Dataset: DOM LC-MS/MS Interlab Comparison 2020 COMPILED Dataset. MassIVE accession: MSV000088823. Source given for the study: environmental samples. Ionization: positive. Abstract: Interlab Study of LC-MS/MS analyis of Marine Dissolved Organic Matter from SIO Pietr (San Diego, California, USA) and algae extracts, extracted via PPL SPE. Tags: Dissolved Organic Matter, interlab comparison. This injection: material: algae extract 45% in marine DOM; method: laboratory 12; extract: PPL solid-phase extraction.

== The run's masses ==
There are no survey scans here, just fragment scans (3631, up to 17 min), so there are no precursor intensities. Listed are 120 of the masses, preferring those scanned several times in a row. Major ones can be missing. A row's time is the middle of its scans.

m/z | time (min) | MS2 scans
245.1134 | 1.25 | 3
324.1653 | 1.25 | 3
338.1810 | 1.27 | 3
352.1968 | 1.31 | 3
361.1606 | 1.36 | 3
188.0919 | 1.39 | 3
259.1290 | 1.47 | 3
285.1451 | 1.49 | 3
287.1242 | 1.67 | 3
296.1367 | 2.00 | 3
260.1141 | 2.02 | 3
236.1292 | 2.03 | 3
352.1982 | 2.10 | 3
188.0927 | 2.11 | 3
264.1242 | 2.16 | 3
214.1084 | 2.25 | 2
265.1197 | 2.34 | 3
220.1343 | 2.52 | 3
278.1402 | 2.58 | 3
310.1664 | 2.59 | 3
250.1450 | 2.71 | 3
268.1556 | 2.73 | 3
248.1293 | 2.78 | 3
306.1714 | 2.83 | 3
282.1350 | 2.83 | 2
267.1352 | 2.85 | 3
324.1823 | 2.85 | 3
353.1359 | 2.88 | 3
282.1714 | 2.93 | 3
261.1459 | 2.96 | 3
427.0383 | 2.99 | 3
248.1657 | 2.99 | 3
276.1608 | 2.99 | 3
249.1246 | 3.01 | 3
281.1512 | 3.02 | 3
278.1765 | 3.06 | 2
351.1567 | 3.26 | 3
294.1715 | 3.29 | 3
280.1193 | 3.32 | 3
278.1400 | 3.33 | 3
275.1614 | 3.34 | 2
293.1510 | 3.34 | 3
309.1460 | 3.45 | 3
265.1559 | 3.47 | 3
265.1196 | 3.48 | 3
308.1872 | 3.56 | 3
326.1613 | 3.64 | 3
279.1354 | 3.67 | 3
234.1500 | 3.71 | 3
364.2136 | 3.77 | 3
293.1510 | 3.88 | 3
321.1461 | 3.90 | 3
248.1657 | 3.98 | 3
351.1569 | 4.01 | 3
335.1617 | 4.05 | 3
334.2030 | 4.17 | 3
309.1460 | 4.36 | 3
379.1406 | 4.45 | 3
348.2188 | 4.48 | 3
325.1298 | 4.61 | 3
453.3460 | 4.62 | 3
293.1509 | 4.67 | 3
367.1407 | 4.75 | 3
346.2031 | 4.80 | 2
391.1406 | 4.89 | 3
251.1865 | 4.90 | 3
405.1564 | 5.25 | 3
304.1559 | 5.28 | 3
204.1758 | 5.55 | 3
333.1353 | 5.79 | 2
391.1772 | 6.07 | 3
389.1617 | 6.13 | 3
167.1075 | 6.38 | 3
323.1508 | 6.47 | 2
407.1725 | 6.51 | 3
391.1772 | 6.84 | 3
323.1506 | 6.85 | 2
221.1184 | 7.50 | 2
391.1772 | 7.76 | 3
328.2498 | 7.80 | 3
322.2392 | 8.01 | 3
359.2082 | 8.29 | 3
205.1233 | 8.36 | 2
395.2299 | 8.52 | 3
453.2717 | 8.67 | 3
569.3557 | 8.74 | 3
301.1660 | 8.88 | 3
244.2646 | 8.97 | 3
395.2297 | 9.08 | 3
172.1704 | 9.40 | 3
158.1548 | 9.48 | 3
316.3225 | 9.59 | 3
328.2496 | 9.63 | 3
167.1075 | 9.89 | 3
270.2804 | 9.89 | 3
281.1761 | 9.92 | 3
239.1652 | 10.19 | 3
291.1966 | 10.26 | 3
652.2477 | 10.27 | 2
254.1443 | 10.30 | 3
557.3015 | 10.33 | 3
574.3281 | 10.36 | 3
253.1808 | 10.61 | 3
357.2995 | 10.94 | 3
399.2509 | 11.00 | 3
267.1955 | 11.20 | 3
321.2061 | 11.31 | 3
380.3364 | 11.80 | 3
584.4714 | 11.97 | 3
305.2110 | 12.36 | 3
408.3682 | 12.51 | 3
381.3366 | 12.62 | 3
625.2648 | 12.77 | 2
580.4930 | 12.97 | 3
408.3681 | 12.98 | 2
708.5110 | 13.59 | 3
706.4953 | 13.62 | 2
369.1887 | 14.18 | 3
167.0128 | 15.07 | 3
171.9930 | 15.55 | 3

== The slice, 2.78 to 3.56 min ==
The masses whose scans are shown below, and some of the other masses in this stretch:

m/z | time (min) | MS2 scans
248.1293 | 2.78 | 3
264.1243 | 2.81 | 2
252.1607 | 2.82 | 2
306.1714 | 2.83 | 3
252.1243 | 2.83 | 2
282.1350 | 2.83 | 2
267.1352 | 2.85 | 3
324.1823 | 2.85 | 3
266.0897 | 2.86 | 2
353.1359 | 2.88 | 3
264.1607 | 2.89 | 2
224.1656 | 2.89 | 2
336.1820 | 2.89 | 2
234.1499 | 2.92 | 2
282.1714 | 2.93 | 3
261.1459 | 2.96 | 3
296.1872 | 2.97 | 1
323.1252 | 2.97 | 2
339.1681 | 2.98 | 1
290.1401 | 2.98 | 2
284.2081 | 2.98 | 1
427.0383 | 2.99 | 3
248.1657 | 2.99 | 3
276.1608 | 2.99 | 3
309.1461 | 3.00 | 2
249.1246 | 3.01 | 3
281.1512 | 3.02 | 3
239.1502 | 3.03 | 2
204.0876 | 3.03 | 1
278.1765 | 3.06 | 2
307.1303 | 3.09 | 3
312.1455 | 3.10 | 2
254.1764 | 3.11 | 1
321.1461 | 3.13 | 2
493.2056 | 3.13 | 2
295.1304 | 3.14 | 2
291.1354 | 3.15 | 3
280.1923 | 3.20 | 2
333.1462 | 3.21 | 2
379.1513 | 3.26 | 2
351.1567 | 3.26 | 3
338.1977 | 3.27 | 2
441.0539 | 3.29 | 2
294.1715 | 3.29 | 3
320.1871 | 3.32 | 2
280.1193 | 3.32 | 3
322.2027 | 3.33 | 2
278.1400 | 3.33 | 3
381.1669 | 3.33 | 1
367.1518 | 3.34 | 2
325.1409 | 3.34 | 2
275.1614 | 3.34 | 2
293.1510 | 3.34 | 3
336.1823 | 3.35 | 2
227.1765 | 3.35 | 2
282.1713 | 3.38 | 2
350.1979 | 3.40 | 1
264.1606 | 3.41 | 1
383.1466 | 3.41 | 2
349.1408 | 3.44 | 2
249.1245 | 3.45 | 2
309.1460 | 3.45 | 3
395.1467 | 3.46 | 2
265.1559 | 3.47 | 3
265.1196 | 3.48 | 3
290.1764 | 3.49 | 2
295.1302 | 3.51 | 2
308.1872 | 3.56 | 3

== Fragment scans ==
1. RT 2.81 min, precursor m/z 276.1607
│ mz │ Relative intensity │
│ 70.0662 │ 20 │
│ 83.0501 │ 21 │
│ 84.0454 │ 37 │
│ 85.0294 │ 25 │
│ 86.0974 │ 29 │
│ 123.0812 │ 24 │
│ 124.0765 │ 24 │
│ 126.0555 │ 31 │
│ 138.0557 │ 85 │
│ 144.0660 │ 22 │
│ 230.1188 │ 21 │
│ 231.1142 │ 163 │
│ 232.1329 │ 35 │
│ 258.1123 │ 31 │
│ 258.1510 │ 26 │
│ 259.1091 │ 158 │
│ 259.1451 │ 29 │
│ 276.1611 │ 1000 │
Assigned product ions: 138.0557 C7H8NO2+, 84.0454 C4H6NO+. Best ion formula, uncertain: C16H22NO3+. (p = 0.68)

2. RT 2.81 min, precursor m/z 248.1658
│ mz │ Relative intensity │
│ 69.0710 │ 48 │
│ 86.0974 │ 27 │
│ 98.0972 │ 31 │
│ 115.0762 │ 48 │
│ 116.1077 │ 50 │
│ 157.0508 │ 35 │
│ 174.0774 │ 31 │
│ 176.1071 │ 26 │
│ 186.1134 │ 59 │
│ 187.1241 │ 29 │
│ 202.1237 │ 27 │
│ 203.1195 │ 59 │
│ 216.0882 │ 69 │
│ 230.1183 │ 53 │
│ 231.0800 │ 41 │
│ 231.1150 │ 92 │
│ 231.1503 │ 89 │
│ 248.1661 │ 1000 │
Fragments: 116.1077 C6H14NO+, 115.0762 C6H11O2+, 98.0972 C6H12N+, 69.0710 C5H9+. Best ion formula, uncertain: C15H22NO2+.

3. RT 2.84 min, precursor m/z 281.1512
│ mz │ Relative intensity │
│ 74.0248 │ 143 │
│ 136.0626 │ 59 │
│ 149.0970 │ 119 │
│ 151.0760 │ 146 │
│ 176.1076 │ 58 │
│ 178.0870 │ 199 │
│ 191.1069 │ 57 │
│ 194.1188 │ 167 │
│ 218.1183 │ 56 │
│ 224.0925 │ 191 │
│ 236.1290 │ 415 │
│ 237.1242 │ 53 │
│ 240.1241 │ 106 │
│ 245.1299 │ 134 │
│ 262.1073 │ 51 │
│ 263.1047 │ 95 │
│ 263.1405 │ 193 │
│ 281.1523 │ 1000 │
Fragment formulas: 263.1405 C14H19N2O3+, 236.1290 C13H18NO3+, 224.0925 C11H14NO4+, 194.1188 C11H16NO2+, 178.0870 C10H12NO2+, 151.0760 C9H11O2+. Ion formula C14H21N2O4+; adduct and structure open. (p = 0.91)

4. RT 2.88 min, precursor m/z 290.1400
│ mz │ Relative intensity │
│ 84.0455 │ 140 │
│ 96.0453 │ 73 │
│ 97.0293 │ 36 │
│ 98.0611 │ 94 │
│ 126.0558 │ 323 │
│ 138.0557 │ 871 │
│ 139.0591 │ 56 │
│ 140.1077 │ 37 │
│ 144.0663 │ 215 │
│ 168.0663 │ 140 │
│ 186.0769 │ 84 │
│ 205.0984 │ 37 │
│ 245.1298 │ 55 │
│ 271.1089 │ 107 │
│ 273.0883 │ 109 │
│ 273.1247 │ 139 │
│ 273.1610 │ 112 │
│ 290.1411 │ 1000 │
Assigned product ions: 168.0663 C8H10NO3+, 144.0663 C6H10NO3+, 138.0557 C7H8NO2+, 126.0558 C6H8NO2+, 98.0611 C5H8NO+, 84.0455 C4H6NO+. Ion formula C16H20NO4+; adduct and structure open. (p = 0.97)

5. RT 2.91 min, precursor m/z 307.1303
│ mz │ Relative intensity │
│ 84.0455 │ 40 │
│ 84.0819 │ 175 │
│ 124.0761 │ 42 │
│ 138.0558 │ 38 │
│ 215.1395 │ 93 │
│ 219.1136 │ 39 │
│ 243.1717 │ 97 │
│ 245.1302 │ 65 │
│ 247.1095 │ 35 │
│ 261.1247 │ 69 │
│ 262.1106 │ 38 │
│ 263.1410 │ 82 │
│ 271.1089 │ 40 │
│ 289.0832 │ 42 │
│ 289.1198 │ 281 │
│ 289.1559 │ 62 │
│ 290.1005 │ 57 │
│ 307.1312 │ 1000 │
Assigned ions: 289.1198 C15H17N2O4+, 263.1410 C14H19N2O3+, 261.1247 C14H17N2O3+, 84.0819 C5H10N+. Ion formula C15H19N2O5+; adduct and structure open. (p = 1.00)

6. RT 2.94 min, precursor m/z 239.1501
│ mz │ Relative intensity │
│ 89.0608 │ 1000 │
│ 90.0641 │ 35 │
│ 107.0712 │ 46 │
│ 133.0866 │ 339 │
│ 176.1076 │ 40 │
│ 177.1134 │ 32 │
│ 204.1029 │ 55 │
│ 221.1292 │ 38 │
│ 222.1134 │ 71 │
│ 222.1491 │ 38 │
Fragment formulas: 107.0712 C4H11O3+, 89.0608 C4H9O2+. Ion formula C10H23O6+; adduct and structure open. (p = 1.00) Likely class: Organooxygen compounds. Possibly formed in the source.

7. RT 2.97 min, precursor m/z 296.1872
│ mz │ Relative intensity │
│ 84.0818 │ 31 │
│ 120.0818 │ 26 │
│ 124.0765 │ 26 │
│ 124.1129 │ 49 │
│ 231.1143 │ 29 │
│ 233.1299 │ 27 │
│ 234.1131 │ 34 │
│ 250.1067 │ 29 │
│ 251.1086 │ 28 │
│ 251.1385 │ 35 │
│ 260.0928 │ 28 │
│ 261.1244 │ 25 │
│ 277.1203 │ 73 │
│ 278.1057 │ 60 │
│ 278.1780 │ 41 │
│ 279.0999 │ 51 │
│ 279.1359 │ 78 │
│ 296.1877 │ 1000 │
Best ion formula, uncertain: C16H26NO4+. This scan alone may not settle the call.

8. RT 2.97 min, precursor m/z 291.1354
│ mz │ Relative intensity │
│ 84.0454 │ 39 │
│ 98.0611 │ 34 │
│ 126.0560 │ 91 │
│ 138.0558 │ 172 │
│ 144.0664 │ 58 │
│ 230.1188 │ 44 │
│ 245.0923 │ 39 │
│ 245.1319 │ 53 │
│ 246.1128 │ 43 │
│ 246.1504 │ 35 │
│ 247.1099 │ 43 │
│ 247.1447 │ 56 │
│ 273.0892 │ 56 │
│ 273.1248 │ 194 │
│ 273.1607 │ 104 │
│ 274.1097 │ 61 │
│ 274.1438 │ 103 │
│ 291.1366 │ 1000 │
Ion formula C15H19N2O4+; adduct and structure open. (p = 0.97)

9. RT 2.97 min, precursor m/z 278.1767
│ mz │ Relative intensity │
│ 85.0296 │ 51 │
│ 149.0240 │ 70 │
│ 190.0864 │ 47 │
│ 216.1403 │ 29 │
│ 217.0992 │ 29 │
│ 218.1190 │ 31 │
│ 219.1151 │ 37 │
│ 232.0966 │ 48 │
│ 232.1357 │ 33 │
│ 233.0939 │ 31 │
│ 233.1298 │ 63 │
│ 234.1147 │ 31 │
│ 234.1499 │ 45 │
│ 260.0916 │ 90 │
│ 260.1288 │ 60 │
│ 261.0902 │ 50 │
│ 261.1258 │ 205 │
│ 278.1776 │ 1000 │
Assigned ions: 190.0864 C11H12NO2+, 149.0240 C8H5O3+, 85.0296 C4H5O2+. Best ion formula, uncertain: C16H24NO3+.

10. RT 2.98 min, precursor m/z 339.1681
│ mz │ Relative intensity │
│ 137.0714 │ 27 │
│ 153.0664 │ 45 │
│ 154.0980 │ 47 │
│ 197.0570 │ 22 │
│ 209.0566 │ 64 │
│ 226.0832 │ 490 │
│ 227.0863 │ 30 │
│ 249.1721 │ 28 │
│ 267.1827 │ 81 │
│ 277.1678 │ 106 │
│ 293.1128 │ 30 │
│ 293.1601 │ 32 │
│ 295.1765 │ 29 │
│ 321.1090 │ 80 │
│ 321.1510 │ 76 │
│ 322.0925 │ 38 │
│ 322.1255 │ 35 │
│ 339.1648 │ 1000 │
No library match. Formula candidates: C15H23N4O5+, score 0.48. Small ions: 154.0980 C7H12N3O+.

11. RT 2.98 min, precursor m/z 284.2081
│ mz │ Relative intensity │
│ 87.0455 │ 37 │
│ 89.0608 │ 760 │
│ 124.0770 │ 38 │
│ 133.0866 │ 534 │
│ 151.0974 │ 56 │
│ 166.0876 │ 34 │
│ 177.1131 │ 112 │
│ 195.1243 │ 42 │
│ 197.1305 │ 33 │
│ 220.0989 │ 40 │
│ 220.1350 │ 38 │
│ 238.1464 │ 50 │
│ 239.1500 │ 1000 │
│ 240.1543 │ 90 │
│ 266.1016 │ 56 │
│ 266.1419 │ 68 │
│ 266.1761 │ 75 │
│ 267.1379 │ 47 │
Assigned product ions: 239.1500 C10H23O6+, 195.1243 C8H19O5+, 151.0974 C6H15O4+, 89.0608 C4H9O2+. [M+NH4]+ of C12H26O6; best candidate, uncertain: 3,6,9,12,15-Pentaoxaheptadecan-1-ol, CCOCCOCCOCCOCCOCCO. (p = 0.52). Likely class: Organooxygen compounds.
Structure candidates for C12H26O6 [M+NH4]+, most likely first:
52% 3,6,9,12,15-Pentaoxaheptadecan-1-ol, CCOCCOCCOCCOCCOCCO
48% something else

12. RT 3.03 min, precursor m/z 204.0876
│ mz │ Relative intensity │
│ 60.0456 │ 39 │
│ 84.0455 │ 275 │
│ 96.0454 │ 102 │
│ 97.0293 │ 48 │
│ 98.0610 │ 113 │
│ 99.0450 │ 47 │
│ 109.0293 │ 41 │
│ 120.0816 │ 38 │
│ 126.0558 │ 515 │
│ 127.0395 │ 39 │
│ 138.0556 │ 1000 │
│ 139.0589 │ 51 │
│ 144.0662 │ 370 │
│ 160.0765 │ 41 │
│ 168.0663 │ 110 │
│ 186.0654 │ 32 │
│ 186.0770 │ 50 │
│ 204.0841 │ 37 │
Peaks explained: 144.0662 C6H10NO3+, 138.0556 C7H8NO2+, 126.0558 C6H8NO2+. Ion formula C8H14NO5+; adduct and structure open. (p = 1.00) Likely class: Organooxygen compounds.

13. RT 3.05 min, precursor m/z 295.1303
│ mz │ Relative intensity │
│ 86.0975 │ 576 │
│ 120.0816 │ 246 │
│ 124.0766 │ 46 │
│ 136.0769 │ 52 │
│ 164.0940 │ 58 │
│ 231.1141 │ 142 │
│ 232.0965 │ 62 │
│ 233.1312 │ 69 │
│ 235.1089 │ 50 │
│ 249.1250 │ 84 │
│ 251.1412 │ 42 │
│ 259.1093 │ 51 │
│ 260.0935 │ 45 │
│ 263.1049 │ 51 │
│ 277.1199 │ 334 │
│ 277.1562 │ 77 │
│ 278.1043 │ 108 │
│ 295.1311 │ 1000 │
Fragments: 277.1199 C14H17N2O4+, 231.1141 C13H15N2O2+, 120.0816 C8H10N+, 86.0975 C5H12N+. Ion formula C14H19N2O5+; adduct and structure open. (p = 1.00)

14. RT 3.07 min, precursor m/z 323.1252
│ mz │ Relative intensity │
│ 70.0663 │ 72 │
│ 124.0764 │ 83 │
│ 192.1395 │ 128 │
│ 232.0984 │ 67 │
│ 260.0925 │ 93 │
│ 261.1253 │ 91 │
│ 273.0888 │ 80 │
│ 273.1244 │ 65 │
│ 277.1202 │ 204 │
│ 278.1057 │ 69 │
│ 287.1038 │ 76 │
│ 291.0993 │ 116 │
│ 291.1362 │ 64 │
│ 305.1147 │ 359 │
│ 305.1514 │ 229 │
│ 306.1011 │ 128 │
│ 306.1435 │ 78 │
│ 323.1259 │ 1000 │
Fragments: 305.1147 C15H17N2O5+, 277.1202 C14H17N2O4+. Ion formula C15H19N2O6+; adduct and structure open. (p = 0.99)

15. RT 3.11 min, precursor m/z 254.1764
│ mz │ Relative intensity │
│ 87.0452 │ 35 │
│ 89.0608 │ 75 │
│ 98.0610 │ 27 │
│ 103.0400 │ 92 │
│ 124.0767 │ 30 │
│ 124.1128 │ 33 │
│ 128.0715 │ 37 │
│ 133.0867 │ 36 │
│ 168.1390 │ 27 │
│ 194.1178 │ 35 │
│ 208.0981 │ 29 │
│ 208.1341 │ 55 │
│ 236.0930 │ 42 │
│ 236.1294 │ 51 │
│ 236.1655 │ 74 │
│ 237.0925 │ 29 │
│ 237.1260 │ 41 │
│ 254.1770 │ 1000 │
Fragment formulas: 236.1655 C14H22NO2+, 208.1341 C12H18NO2+, 103.0400 C4H7O3+. Ion formula C14H24NO3+; adduct and structure open. (p = 0.97)

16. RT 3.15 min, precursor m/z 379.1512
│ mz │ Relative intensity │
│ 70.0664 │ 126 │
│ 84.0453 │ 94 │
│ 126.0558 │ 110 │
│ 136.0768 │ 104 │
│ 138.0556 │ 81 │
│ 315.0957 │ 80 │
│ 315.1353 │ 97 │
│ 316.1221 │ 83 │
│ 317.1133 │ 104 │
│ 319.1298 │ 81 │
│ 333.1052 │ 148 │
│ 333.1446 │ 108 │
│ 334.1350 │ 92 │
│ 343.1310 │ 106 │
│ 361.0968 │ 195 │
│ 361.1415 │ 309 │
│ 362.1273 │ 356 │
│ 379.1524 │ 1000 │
Assigned product ions: 362.1273 C18H20NO7+, 361.1415 C18H21N2O6+, 70.0664 C4H8N+. Best ion formula, uncertain: C18H23N2O7+. (p = 0.57)

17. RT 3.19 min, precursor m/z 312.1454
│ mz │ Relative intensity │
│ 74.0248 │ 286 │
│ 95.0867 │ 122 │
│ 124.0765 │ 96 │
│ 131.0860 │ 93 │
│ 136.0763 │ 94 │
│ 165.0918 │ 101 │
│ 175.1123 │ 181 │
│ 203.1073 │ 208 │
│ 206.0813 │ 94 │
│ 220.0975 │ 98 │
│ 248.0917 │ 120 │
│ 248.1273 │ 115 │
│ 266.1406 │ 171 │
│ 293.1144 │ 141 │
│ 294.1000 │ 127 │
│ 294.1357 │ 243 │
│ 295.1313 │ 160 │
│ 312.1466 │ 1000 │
Fragment formulas: 294.1357 C15H20NO5+, 203.1073 C13H15O2+, 74.0248 C2H4NO2+. Ion C15H22NO6+, likely [M+H]+ of C15H21NO6; structure open. (p = 0.93)

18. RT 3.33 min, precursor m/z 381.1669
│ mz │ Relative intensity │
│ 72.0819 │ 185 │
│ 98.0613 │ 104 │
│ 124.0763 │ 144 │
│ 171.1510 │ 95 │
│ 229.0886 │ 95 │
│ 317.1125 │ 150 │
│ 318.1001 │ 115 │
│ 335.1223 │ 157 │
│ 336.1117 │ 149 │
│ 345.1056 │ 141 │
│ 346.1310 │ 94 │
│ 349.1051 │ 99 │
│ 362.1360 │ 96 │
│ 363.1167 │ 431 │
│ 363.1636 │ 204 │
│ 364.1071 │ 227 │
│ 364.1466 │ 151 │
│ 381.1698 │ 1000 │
Best ion formula, uncertain: C18H25N2O7+. This scan alone may not settle the call.

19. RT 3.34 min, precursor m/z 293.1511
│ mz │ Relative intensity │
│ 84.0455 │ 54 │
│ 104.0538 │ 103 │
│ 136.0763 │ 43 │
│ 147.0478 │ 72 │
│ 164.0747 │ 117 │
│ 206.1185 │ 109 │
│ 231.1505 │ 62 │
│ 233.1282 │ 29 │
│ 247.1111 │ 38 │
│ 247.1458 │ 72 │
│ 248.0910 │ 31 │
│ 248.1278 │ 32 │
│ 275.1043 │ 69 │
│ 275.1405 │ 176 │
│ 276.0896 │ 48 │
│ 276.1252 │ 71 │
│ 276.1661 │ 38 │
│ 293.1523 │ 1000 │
Assigned product ions: 275.1405 C15H19N2O3+, 247.1458 C14H19N2O2+, 206.1185 C12H16NO2+. Best ion formula, uncertain: C15H21N2O4+. (p = 0.52)

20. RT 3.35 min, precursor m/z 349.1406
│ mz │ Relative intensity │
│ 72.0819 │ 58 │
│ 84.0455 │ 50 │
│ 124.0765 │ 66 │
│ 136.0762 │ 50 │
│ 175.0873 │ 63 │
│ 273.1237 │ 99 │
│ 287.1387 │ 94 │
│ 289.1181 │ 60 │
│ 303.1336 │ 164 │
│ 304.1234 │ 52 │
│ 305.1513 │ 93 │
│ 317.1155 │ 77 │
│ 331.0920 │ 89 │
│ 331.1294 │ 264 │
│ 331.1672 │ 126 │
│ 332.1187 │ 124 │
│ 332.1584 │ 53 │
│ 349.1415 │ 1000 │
Fragments: 331.1294 C17H19N2O5+, 317.1155 C16H17N2O5+, 305.1513 C16H21N2O4+. Best ion formula, uncertain: C17H21N2O6+. (p = 0.78)

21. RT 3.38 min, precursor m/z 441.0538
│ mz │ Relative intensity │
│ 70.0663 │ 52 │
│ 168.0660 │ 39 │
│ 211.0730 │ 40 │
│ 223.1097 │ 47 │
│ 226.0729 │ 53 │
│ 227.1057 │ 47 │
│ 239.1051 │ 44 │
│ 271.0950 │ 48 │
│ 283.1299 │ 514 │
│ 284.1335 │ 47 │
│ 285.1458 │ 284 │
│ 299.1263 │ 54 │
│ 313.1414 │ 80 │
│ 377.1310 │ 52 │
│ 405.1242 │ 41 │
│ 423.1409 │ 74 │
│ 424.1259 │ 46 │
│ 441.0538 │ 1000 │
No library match. No formula scored well. Small ions: 70.0663 C4H8N+.

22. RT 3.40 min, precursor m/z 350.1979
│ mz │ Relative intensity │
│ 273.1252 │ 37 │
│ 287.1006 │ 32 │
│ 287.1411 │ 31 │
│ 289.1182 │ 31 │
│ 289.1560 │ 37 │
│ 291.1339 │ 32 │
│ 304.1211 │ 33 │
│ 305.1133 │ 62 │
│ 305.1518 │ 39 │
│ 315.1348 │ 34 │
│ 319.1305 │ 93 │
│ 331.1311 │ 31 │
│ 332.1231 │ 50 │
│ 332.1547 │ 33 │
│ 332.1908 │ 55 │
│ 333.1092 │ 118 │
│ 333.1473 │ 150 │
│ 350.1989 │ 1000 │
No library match. No formula scored well.

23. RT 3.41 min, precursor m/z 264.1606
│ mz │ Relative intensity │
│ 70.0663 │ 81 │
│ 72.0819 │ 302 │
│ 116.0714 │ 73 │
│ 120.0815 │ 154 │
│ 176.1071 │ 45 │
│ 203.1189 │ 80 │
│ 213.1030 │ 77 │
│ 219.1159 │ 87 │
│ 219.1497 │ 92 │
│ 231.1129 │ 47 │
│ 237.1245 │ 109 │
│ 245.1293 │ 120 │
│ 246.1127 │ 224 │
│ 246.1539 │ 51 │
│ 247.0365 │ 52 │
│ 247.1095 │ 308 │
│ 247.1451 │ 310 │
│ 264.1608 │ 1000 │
Fragments: 120.0815 C8H10N+, 72.0819 C4H10N+, 70.0663 C4H8N+. Ion C15H22NO3+, likely [M+H]+ of C15H21NO3; structure open.

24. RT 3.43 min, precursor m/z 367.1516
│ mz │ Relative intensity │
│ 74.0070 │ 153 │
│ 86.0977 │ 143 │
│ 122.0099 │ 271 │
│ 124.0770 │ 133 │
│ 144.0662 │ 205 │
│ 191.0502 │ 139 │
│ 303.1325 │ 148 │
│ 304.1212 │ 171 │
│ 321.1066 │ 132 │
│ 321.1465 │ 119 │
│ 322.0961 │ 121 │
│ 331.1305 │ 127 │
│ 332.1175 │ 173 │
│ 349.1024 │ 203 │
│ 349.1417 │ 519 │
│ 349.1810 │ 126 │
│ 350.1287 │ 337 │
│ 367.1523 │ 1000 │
Ion C17H23N2O7+, likely [M+H]+ of C17H22N2O7; structure open. This scan alone may not settle the call. (p = 0.73)

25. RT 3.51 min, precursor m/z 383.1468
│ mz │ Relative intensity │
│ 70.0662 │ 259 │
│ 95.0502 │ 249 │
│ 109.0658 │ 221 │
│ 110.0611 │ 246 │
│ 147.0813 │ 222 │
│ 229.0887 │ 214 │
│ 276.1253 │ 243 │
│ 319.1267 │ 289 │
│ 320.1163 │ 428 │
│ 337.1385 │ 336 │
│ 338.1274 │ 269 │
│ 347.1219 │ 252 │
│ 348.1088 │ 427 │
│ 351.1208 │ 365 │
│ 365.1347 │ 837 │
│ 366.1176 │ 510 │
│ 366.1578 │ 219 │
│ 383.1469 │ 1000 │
Best ion formula, uncertain: C17H23N2O8+. This scan alone may not settle the call. (p = 0.75)

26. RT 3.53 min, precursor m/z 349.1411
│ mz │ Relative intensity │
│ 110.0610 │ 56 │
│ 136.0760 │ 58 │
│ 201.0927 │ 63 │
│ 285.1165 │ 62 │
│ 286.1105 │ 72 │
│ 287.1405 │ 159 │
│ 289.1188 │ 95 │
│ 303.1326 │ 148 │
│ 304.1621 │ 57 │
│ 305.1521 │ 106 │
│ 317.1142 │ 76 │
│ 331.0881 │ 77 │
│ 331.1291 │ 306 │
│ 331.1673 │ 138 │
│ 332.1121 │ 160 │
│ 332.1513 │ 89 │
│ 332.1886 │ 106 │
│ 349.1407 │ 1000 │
Ion formula C17H21N2O6+; adduct and structure open. This scan alone may not settle the call. (p = 0.95)

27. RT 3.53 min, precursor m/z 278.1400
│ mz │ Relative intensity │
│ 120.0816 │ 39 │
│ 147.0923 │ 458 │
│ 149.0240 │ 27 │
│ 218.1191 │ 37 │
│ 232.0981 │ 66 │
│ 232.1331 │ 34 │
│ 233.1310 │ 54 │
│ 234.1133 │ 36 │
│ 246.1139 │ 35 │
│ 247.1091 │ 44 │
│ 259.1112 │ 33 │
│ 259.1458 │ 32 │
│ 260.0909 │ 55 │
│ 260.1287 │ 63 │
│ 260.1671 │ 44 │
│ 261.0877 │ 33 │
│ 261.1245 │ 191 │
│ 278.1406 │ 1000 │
Ion formula C15H20NO4+; adduct and structure open. This scan alone may not settle the call.

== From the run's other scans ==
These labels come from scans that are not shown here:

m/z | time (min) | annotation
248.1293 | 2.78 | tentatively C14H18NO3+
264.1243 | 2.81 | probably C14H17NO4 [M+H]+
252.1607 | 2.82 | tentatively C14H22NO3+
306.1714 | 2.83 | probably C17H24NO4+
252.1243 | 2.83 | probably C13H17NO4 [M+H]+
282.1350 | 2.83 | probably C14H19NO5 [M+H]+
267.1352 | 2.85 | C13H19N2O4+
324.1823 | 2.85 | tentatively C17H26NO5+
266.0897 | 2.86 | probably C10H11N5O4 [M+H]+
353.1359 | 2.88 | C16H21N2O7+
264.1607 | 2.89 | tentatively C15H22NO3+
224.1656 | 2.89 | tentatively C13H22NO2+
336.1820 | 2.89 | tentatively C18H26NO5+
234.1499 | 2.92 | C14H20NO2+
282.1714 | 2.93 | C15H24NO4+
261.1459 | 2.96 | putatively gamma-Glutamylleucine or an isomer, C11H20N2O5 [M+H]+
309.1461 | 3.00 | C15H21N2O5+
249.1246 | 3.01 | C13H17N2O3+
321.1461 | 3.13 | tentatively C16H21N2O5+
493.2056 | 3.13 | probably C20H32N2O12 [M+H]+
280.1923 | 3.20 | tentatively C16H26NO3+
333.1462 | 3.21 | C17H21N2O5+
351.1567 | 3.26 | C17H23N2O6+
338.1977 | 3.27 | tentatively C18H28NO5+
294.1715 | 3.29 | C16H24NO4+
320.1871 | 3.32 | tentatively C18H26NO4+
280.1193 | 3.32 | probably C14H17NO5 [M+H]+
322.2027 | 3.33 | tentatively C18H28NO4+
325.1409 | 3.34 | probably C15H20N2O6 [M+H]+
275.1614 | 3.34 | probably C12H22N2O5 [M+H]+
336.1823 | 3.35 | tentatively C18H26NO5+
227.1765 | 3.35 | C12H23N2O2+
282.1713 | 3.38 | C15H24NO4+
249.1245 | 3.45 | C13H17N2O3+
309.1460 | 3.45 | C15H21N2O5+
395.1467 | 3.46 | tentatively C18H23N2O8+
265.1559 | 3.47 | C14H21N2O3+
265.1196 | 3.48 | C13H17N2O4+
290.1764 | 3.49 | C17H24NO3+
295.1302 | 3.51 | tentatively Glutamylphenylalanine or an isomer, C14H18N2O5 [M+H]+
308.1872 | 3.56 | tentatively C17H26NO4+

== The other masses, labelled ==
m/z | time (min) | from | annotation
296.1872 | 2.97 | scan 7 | tentatively C16H26NO4+
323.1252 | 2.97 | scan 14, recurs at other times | C15H19N2O6+ (perhaps background, or a peak's tail)
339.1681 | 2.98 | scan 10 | not assigned
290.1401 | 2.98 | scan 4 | C16H20NO4+
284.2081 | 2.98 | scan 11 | tentatively 3,6,9,12,15-Pentaoxaheptadecan-1-ol, C12H26O6 [M+NH4]+, usually a lab contaminant
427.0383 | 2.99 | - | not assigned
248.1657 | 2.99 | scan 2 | tentatively C15H22NO2+
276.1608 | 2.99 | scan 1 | tentatively C16H22NO3+
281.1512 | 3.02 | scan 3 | C14H21N2O4+
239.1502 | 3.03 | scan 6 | C10H23O6+, in a PEG-type series, so probably a contaminant
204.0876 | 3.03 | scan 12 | C8H14NO5+
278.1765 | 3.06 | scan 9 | tentatively C16H24NO3+
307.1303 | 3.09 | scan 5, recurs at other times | C15H19N2O5+ (perhaps background, or a peak's tail)
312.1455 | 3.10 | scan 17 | probably C15H21NO6 [M+H]+
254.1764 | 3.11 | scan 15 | C14H24NO3+
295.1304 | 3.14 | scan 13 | C14H19N2O5+
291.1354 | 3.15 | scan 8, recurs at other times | C15H19N2O4+ (perhaps background, or a peak's tail)
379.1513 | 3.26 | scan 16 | tentatively C18H23N2O7+
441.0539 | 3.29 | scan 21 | not assigned
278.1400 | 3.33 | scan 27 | probably C15H20NO4+
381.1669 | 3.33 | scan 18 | tentatively C18H25N2O7+
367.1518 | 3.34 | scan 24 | probably C17H22N2O7 [M+H]+
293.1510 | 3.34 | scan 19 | tentatively C15H21N2O4+
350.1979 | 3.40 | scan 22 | not assigned
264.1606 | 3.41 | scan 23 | probably C15H21NO3 [M+H]+
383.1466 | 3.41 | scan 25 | tentatively C17H23N2O8+
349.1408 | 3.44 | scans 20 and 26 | tentatively C17H21N2O6+